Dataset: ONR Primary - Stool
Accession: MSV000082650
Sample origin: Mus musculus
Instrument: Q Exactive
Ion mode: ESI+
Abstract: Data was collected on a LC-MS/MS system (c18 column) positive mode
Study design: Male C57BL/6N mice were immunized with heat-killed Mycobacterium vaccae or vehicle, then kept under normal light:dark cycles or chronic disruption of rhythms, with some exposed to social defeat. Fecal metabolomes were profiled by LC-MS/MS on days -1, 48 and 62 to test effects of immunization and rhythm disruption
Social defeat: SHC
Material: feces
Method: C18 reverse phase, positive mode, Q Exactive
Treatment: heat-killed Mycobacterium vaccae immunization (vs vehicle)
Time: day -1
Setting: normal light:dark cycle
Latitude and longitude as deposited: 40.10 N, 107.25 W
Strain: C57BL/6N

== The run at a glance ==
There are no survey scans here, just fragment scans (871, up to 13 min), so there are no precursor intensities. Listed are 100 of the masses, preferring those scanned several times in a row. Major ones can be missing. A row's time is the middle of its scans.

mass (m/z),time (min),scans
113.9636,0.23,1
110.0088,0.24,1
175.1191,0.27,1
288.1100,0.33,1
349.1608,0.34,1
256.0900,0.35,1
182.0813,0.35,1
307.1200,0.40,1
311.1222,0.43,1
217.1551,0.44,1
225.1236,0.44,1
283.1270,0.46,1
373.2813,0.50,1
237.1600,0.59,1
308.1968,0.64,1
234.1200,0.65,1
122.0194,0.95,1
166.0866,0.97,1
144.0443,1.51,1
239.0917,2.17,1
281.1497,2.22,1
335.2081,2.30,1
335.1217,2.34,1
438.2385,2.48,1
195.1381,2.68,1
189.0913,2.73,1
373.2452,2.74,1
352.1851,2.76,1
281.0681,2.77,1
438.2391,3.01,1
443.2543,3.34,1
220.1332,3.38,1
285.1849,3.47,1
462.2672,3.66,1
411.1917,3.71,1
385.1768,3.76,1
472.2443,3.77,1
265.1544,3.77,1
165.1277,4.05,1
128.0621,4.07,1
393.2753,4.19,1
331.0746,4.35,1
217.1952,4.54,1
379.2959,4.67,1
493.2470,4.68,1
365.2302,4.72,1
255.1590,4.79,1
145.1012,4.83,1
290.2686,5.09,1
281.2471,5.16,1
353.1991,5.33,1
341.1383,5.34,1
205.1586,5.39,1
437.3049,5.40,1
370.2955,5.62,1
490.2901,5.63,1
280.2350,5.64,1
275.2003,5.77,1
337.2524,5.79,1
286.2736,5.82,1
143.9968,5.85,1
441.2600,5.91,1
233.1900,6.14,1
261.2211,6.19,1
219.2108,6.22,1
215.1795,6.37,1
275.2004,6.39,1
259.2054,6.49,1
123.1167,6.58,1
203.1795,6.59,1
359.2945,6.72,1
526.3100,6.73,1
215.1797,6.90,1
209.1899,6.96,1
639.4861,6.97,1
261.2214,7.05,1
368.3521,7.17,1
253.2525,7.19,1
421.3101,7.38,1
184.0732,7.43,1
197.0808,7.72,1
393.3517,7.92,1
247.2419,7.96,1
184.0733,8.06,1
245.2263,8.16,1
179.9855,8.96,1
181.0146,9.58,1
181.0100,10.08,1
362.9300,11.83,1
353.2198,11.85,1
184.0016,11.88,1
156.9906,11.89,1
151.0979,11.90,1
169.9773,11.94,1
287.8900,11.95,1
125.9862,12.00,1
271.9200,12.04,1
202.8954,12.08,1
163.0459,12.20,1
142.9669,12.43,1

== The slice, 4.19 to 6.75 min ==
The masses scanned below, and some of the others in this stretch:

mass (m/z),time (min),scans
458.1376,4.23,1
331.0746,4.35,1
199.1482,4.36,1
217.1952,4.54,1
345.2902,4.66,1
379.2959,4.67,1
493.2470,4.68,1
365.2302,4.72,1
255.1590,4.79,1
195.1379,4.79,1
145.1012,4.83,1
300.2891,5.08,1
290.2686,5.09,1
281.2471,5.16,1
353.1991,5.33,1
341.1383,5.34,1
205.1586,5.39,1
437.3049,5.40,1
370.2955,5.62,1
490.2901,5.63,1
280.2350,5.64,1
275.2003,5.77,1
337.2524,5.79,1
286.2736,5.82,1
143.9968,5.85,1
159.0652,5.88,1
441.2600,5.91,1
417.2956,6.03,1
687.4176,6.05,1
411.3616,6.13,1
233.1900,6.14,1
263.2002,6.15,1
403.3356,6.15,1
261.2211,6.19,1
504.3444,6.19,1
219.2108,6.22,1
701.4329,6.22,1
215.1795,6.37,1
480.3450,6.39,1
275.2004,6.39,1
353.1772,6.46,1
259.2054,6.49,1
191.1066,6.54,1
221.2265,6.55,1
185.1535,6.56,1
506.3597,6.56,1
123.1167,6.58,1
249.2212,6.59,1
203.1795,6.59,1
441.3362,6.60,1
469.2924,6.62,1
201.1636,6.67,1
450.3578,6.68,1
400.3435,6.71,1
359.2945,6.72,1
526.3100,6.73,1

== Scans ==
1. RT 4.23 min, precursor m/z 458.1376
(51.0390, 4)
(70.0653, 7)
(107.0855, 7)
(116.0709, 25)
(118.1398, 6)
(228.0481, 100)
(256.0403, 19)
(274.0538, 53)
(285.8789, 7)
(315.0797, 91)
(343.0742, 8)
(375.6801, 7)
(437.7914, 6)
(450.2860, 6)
Tentative composition C22H24N3O6S+. Confidence 0.65. Likely class: Carboxylic acids and derivatives.
Possible structures for C22H23N3O6S [M+H]+ (probability): 0.16 O=C(NC(CO)C(=O)N1CCCC1C(=O)O)C1CSC(c2ccc3ccccc3c2O)=N1 (in silico); 0.84 other
Peak assignments: 343.0742: C17H15N2O4S+ (loss of C5H9NO2); 315.0797: C16H15N2O3S+ (loss of C6H9NO3); 274.0538: C14H12NO3S+ (loss of C8H12N2O3); 256.0403: C11H12O5S+•; 228.0481: C13H10NOS+; 116.0709: C5H10NO2+; 107.0855: C8H11+; 70.0653: C4H8N+

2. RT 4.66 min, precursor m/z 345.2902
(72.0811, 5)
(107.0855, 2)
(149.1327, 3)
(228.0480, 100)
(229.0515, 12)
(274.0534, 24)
Tentative composition C22H37N2O+. Another ion of the same compound would help confirm this. Some main peaks are unassigned, so the spectrum may be mixed.

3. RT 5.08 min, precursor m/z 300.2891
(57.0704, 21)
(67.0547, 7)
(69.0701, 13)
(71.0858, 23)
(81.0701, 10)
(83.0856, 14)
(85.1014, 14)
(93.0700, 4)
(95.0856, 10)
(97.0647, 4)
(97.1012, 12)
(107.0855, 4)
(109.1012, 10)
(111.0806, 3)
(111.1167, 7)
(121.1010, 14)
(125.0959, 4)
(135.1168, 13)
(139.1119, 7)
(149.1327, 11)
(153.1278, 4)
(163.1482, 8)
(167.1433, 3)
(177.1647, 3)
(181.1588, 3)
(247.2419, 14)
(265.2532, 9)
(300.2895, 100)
The ion is C18H38NO2+. Confidence 1.00. Likely class: Fatty Acyls.
Peak assignments: 300.2895: C18H38NO2+ precursor; 265.2532: C18H33O+ (loss of H2O + NH3); 247.2419: C18H31+ (loss of 2 H2O + NH3); 163.1482: C12H19+; 153.1278: C10H17O+; 149.1327: C11H17+; 139.1119: C9H15O+; 135.1168: C10H15+; 125.0959: C8H13O+; 121.1010: C9H13+; 111.1167: C8H15+ (loss of C10H23NO2); 111.0806: C7H11O+; 109.1012: C8H13+; 107.0855: C8H11+; 97.1012: C7H13+; 97.0647: C6H9O+; 95.0856: C7H11+; 93.0700: C7H9+; 85.1014: C6H13+; 83.0856: C6H11+; 81.0701: C6H9+; 71.0858: C5H11+; 69.0701: C5H9+; 67.0547: C5H7+; 57.0704: C4H9+

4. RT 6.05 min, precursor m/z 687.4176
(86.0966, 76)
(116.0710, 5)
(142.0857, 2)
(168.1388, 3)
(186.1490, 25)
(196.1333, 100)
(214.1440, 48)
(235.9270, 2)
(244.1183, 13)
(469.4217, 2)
Likely formula C33H55N3O11 ([M+NH4]+, ion C33H59N4O11+). Confidence 0.93. Likely class: Peptidomimetics.
Possible structures for C33H55N3O11 [M+NH4]+ (probability): 0.20 CC(C)C1OC(=O)C(C(C)C)N(C)C(=O)C(C(C)C)OC(=O)C(C(C)C(=O)O)N(C)C(=O)C(C(C)C)OC(=O)C(C(C)C)N(C)C1=O (in silico); 0.03 CC(C)C1OC(=O)C(C(C)C)N(C)C(=O)C(C(C)C)OC(=O)C(C(C)C)N(C)C(=O)C(C(C)C(=O)O)OC(=O)C(C(C)C)N(C)C1=O (in silico); 0.77 other
Peak assignments: 244.1183: C11H18NO5+; 214.1440: C11H20NO3+; 196.1333: C11H18NO2+; 186.1490: C10H20NO2+; 116.0710: C5H10NO2+; 86.0966: C5H12N+

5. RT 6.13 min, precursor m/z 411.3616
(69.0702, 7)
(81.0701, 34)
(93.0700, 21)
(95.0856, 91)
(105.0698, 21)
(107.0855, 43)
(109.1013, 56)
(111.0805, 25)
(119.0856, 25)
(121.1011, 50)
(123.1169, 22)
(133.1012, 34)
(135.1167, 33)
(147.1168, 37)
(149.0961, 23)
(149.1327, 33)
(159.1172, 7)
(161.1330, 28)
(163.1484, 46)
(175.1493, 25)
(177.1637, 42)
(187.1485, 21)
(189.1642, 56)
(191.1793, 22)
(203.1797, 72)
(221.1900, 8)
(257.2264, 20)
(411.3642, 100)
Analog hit: 17(21)-Hopen-6-one | CC(C)C1=C2CCC3(C)C(CCC4C5(C)CCCC(C)(C)C5C(=O)CC43C)C2(C)CC1 | [M+H]+ | delta -14.0157 | -CH2. Likely C29H46O, observed as [M+H]+. Probably one CH2 fewer (demethylated form or lower homolog); the site is not known. The formula is firmer than the structure.
Peak assignments: 411.3642: C29H47O+ precursor; 257.2264: C19H29+ (loss of C10H18O); 221.1900: C15H25O+ (loss of C14H22); 203.1797: C15H23+; 191.1793: C14H23+; 189.1642: C14H21+; 187.1485: C14H19+; 177.1637: C13H21+; 175.1493: C13H19+; 163.1484: C12H19+; 161.1330: C12H17+; 159.1172: C12H15+; 149.1327: C11H17+; 147.1168: C11H15+; 135.1167: C10H15+; 133.1012: C10H13+; 123.1169: C9H15+; 121.1011: C9H13+; 119.0856: C9H11+; 111.0805: C7H11O+; 109.1013: C8H13+; 107.0855: C8H11+; 105.0698: C8H9+; 95.0856: C7H11+; 93.0700: C7H9+; 81.0701: C6H9+; 69.0702: C5H9+

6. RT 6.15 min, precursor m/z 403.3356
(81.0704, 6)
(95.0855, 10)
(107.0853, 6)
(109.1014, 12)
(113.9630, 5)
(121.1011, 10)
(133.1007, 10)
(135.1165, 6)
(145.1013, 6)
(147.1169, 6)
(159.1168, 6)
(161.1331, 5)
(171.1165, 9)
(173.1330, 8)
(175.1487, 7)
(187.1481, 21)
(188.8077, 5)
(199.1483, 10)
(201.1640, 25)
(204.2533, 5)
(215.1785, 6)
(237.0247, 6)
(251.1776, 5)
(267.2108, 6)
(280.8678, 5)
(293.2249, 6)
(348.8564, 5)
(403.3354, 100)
Tentative composition C30H43+. Confidence 0.90.
Peak assignments: 403.3354: C30H43+ precursor; 267.2108: C20H27+ (loss of C10H16); 201.1640: C15H21+; 199.1483: C15H19+; 187.1481: C14H19+; 175.1487: C13H19+; 173.1330: C13H17+; 171.1165: C13H15+; 161.1331: C12H17+; 159.1168: C12H15+; 147.1169: C11H15+; 145.1013: C11H13+; 135.1165: C10H15+; 133.1007: C10H13+; 121.1011: C9H13+; 109.1014: C8H13+; 107.0853: C8H11+; 95.0855: C7H11+; 81.0704: C6H9+

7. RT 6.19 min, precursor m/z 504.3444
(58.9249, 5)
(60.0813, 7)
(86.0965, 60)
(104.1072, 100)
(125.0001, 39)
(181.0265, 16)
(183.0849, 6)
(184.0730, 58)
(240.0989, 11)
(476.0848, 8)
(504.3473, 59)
Likely formula C26H50NO6P ([M+H]+, ion C26H51NO6P+). Confidence 0.93. Likely class: Glycerophospholipids.
Peak assignments: 504.3473: C26H51NO6P+ precursor; 240.0989: C8H19NO5P+; 184.0730: C5H15NO4P+; 181.0265: C5H10O5P+; 125.0001: C2H6O4P+; 104.1072: C5H14NO+; 86.0965: C5H12N+; 60.0813: C3H10N+

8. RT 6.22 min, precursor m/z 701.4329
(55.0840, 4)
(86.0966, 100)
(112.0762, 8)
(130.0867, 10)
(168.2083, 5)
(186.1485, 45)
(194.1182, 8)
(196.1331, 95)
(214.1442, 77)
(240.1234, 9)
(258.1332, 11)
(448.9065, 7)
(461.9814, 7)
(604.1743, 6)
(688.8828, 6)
Likely formula C34H57N3O11 ([M+NH4]+, ion C34H61N4O11+). Confidence 0.93. Likely class: Peptidomimetics.
Possible structures for C34H57N3O11 [M+NH4]+ (probability): 0.06 CCC(C(=O)O)C1C(=O)OC(C(C)C)C(=O)N(C)C(C(C)C)C(=O)OC(C(C)C)C(=O)N(C)C(C(C)C)C(=O)OC(C(C)C)C(=O)N1C (in silico); 0.04 CC(C)C1OC(=O)C(C(C)C)N(C)C(=O)C(C(C)C)OC(=O)C(C(C)CC(=O)O)N(C)C(=O)C(C(C)C)OC(=O)C(C(C)C)N(C)C1=O (in silico); 0.03 CCC(C(=O)O)C1OC(=O)C(C(C)C)N(C)C(=O)C(C(C)C)OC(=O)C(C(C)C)N(C)C(=O)C(C(C)C)OC(=O)C(C(C)C)N(C)C1=O (in silico); 0.87 other
Peak assignments: 258.1332: C12H20NO5+; 240.1234: C12H18NO4+; 214.1442: C11H20NO3+; 196.1331: C11H18NO2+; 194.1182: C11H16NO2+; 186.1485: C10H20NO2+; 130.0867: C6H12NO2+; 112.0762: C6H10NO+; 86.0966: C5H12N+

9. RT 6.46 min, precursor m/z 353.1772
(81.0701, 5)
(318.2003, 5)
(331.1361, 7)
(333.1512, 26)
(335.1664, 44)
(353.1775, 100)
Tentative composition C20H22FN4O+. Confidence 0.73.
Peak assignments: 353.1775: C20H22FN4O+ precursor; 335.1664: C20H20FN4+ (loss of H2O); 81.0701: C6H9+

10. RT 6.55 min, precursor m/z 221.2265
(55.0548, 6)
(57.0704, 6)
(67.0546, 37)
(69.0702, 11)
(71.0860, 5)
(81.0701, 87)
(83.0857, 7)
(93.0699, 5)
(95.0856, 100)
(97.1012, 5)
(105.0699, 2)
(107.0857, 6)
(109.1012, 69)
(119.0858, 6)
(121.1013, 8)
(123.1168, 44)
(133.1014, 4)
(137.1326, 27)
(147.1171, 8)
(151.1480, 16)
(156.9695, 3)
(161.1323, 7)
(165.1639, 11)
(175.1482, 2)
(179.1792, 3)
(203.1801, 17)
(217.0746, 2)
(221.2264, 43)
The ion is C16H29+. Confidence 1.00.
Peak assignments: 221.2264: C16H29+ precursor; 165.1639: C12H21+ (loss of C4H8); 151.1480: C11H19+ (loss of C5H10); 137.1326: C10H17+ (loss of C6H12); 123.1168: C9H15+ (loss of C7H14); 121.1013: C9H13+ (loss of C7H16); 109.1012: C8H13+ (loss of C8H16); 107.0857: C8H11+ (loss of C8H18); 97.1012: C7H13+ (loss of C9H16); 95.0856: C7H11+ (loss of C9H18); 93.0699: C7H9+ (loss of C9H20); 83.0857: C6H11+ (loss of C10H18); 81.0701: C6H9+ (loss of C10H20); 71.0860: C5H11+ (loss of C11H18); 69.0702: C5H9+ (loss of C11H20); 67.0546: C5H7+ (loss of C11H22); 57.0704: C4H9+ (loss of C12H20); 55.0548: C4H7+ (loss of C12H22)

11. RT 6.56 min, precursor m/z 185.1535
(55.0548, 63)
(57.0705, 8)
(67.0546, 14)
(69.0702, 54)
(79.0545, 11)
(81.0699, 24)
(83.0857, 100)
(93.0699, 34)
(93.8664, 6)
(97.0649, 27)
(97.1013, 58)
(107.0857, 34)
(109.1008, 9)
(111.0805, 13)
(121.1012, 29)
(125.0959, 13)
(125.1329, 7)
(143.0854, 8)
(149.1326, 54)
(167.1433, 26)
Likely formula C11H20O2 ([M+H]+, ion C11H21O2+). Confidence 0.79.
Peak assignments: 167.1433: C11H19O+ (loss of H2O); 149.1326: C11H17+ (loss of 2 H2O); 125.1329: C9H17+ (loss of C2H4O2); 125.0959: C8H13O+ (loss of C3H8O); 121.1012: C9H13+; 111.0805: C7H11O+ (loss of C4H10O); 109.1008: C8H13+ (loss of C3H8O2); 107.0857: C8H11+; 97.1013: C7H13+ (loss of C4H8O2); 97.0649: C6H9O+ (loss of C5H12O); 93.0699: C7H9+; 83.0857: C6H11+ (loss of C5H10O2); 81.0699: C6H9+ (loss of C5H12O2); 79.0545: C6H7+; 69.0702: C5H9+ (loss of C6H12O2); 67.0546: C5H7+ (loss of C6H14O2); 57.0705: C4H9+ (loss of C7H12O2); 55.0548: C4H7+ (loss of C7H14O2)

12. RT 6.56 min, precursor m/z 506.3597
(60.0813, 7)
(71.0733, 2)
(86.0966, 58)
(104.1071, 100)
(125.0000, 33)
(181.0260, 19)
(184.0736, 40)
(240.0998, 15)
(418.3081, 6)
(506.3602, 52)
Likely formula C26H52NO6P ([M+H]+, ion C26H53NO6P+). Confidence 0.94. Likely class: Glycerophospholipids.
Peak assignments: 506.3602: C26H53NO6P+ precursor; 418.3081: C22H45NO4P+ (loss of C4H8O2); 240.0998: C8H19NO5P+; 184.0736: C5H15NO4P+; 181.0260: C5H10O5P+; 125.0000: C2H6O4P+; 104.1071: C5H14NO+; 86.0966: C5H12N+; 60.0813: C3H10N+

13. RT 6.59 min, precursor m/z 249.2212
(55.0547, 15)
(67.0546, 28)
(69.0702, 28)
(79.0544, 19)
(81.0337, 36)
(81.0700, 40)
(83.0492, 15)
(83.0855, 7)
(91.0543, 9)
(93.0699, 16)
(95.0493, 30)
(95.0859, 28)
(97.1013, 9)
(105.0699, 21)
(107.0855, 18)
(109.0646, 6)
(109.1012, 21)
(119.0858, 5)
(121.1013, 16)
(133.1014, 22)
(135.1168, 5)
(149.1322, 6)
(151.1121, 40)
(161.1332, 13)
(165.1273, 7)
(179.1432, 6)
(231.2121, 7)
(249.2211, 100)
The ion is C17H29O+. Confidence 1.00.
Peak assignments: 249.2211: C17H29O+ precursor; 231.2121: C17H27+ (loss of H2O); 179.1432: C12H19O+ (loss of C5H10); 165.1273: C11H17O+ (loss of C6H12); 161.1332: C12H17+ (loss of C5H12O); 151.1121: C10H15O+ (loss of C7H14); 149.1322: C11H17+ (loss of C6H12O); 135.1168: C10H15+ (loss of C7H14O); 133.1014: C10H13+ (loss of C7H16O); 121.1013: C9H13+ (loss of C8H16O); 119.0858: C9H11+ (loss of C8H18O); 109.1012: C8H13+ (loss of C9H16O); 109.0646: C7H9O+ (loss of C10H20); 107.0855: C8H11+ (loss of C9H18O); 105.0699: C8H9+ (loss of C9H20O); 97.1013: C7H13+ (loss of C10H16O); 95.0859: C7H11+ (loss of C10H18O); 95.0493: C6H7O+ (loss of C11H22); 93.0699: C7H9+ (loss of C10H20O); 91.0543: C7H7+ (loss of C10H22O); 83.0855: C6H11+ (loss of C11H18O); 83.0492: C5H7O+ (loss of C12H22); 81.0700: C6H9+ (loss of C11H20O); 81.0337: C5H5O+ (loss of C12H24); 79.0544: C6H7+ (loss of C11H22O); 69.0702: C5H9+ (loss of C12H20O); 67.0546: C5H7+ (loss of C12H22O); 55.0547: C4H7+ (loss of C13H22O)

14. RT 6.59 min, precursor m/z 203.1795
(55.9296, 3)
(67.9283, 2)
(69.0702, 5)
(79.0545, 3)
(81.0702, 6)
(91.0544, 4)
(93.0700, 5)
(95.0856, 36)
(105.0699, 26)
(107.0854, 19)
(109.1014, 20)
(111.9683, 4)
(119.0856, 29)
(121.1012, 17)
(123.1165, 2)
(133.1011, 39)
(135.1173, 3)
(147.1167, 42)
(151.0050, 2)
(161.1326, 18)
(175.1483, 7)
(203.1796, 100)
The ion is C15H23+. Confidence 1.00.
Peak assignments: 203.1796: C15H23+ precursor; 175.1483: C13H19+ (loss of C2H4); 161.1326: C12H17+ (loss of C3H6); 147.1167: C11H15+ (loss of C4H8); 135.1173: C10H15+ (loss of C5H8); 133.1011: C10H13+ (loss of C5H10); 123.1165: C9H15+ (loss of C6H8); 121.1012: C9H13+ (loss of C6H10); 119.0856: C9H11+ (loss of C6H12); 109.1014: C8H13+ (loss of C7H10); 107.0854: C8H11+ (loss of C7H12); 105.0699: C8H9+ (loss of C7H14); 95.0856: C7H11+ (loss of C8H12); 93.0700: C7H9+ (loss of C8H14); 91.0544: C7H7+ (loss of C8H16); 81.0702: C6H9+ (loss of C9H14); 79.0545: C6H7+ (loss of C9H16); 69.0702: C5H9+ (loss of C10H14)

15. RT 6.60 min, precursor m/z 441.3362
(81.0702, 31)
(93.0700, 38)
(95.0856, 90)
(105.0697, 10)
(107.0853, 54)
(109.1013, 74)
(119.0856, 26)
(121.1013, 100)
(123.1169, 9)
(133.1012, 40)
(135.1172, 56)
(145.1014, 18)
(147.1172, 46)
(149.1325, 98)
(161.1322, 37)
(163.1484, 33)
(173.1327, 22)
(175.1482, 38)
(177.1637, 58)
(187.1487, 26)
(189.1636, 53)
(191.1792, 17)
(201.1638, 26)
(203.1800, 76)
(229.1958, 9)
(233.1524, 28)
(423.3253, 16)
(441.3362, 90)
The ion is C29H45O3+. Confidence 1.00.
Peak assignments: 441.3362: C29H45O3+ precursor; 423.3253: C29H43O2+ (loss of H2O); 229.1958: C17H25+; 203.1800: C15H23+; 201.1638: C15H21+; 191.1792: C14H23+; 189.1636: C14H21+; 187.1487: C14H19+; 177.1637: C13H21+; 175.1482: C13H19+; 173.1327: C13H17+; 163.1484: C12H19+; 161.1322: C12H17+; 149.1325: C11H17+; 147.1172: C11H15+; 145.1014: C11H13+; 135.1172: C10H15+; 133.1012: C10H13+; 123.1169: C9H15+; 121.1013: C9H13+; 119.0856: C9H11+; 109.1013: C8H13+; 107.0853: C8H11+; 105.0697: C8H9+; 95.0856: C7H11+; 93.0700: C7H9+; 81.0702: C6H9+

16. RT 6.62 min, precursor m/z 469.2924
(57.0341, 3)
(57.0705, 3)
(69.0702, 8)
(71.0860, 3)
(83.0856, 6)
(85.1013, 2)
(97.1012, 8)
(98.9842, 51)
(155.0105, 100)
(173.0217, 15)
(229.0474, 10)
[M+H]+ of LPG O-16:1, C22H45O8P. Confidence 0.93.
Peak assignments: 229.0474: C6H14O7P+; 173.0217: C3H10O6P+; 155.0105: C3H8O5P+; 98.9842: H4O4P+; 97.1012: C7H13+; 83.0856: C6H11+; 69.0702: C5H9+

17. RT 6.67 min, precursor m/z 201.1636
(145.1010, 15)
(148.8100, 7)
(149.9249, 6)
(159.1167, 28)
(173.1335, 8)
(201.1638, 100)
The ion is C15H21+. Confidence 1.00.
Peak assignments: 201.1638: C15H21+ precursor; 173.1335: C13H17+ (loss of C2H4); 159.1167: C12H15+ (loss of C3H6); 145.1010: C11H13+ (loss of C4H8)

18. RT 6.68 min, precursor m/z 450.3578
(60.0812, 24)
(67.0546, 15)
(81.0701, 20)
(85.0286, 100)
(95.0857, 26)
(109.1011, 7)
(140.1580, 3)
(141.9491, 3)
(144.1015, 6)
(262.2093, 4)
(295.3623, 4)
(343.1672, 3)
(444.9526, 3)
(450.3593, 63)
The ion is C27H48NO4+. Confidence 1.00. Likely class: Fatty Acyls.
Peak assignments: 450.3593: C27H48NO4+ precursor; 144.1015: C7H14NO2+; 109.1011: C8H13+; 95.0857: C7H11+; 85.0286: C4H5O2+; 81.0701: C6H9+; 67.0546: C5H7+; 60.0812: C3H10N+

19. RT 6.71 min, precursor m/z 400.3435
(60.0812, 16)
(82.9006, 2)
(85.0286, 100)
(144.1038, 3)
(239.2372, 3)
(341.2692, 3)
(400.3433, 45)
The ion is C23H46NO4+. Confidence 1.00. Likely class: Fatty Acyls.
Peak assignments: 400.3433: C23H46NO4+ precursor; 85.0286: C4H5O2+; 60.0812: C3H10N+

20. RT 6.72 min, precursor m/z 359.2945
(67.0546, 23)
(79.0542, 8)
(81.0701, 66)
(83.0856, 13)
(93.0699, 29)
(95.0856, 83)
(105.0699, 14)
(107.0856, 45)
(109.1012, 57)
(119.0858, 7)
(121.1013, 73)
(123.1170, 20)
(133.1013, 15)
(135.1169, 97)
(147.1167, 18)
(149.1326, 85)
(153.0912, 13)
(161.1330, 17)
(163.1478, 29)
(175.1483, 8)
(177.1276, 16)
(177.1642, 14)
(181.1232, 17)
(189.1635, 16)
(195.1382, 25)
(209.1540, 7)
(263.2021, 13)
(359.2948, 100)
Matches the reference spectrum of Lithocholic acid. Formula C24H40O3, ion [M+H-H2O]+, structure CC(CCC(=O)O)C1CCC2C3CCC4CC(O)CCC4(C)C3CCC12C. Compound class: Steroids and steroid derivatives.
Peak assignments: 359.2948: C24H39O2+ precursor; 263.2021: C17H27O2+ (loss of C7H12); 209.1540: C13H21O2+ (loss of C11H18); 195.1382: C12H19O2+ (loss of C12H20); 189.1635: C14H21+ (loss of C10H18O2); 181.1232: C11H17O2+ (loss of C13H22); 177.1642: C13H21+ (loss of C11H18O2); 177.1276: C12H17O+ (loss of C12H22O); 175.1483: C13H19+ (loss of C11H20O2); 163.1478: C12H19+ (loss of C12H20O2); 161.1330: C12H17+ (loss of C12H22O2); 153.0912: C9H13O2+; 149.1326: C11H17+; 147.1167: C11H15+; 135.1169: C10H15+; 133.1013: C10H13+; 123.1170: C9H15+; 121.1013: C9H13+; 119.0858: C9H11+; 109.1012: C8H13+; 107.0856: C8H11+; 105.0699: C8H9+; 95.0856: C7H11+; 93.0699: C7H9+; 83.0856: C6H11+; 81.0701: C6H9+; 79.0542: C6H7+; 67.0546: C5H7+

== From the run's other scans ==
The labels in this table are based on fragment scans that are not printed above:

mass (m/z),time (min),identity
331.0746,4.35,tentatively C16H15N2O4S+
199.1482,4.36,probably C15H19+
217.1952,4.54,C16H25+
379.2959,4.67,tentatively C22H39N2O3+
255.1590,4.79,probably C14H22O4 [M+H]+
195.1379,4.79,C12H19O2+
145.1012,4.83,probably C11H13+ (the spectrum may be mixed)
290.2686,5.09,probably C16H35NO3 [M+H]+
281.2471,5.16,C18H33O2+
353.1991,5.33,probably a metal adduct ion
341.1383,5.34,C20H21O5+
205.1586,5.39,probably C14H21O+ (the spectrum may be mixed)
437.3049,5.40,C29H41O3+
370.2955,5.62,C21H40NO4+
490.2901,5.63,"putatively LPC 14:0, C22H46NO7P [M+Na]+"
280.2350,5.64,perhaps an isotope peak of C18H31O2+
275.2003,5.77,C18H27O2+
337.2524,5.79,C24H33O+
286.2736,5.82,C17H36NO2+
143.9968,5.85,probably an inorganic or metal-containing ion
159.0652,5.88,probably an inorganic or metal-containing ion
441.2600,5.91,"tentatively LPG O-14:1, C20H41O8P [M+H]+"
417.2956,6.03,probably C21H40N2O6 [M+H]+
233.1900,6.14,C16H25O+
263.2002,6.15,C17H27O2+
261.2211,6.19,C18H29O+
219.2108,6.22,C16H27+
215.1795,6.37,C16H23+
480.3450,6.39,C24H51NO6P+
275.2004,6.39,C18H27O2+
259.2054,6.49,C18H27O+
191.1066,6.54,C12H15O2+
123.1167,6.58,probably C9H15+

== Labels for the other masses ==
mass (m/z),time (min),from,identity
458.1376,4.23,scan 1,tentatively C22H24N3O6S+
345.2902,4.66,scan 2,tentatively C22H37N2O+ (the spectrum may be mixed)
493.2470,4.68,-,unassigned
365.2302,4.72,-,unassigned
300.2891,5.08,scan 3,C18H38NO2+
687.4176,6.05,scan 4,probably C33H55N3O11 [M+NH4]+
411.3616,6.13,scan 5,probably C29H46O [M+H]+
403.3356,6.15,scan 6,tentatively C30H43+
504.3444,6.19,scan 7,probably C26H50NO6P [M+H]+
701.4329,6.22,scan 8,probably C34H57N3O11 [M+NH4]+
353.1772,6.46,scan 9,tentatively C20H22FN4O+
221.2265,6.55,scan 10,C16H29+
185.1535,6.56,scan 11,probably C11H20O2 [M+H]+
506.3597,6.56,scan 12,probably C26H52NO6P [M+H]+
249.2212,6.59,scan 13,C17H29O+
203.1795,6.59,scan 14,C15H23+
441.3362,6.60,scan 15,C29H45O3+
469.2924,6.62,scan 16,"LPG O-16:1, C22H45O8P [M+H]+"
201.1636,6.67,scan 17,C15H21+
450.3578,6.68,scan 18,C27H48NO4+
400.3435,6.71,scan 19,C23H46NO4+
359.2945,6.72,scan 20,"putatively Lithocholic acid, C24H40O3 [M+H-H2O]+"
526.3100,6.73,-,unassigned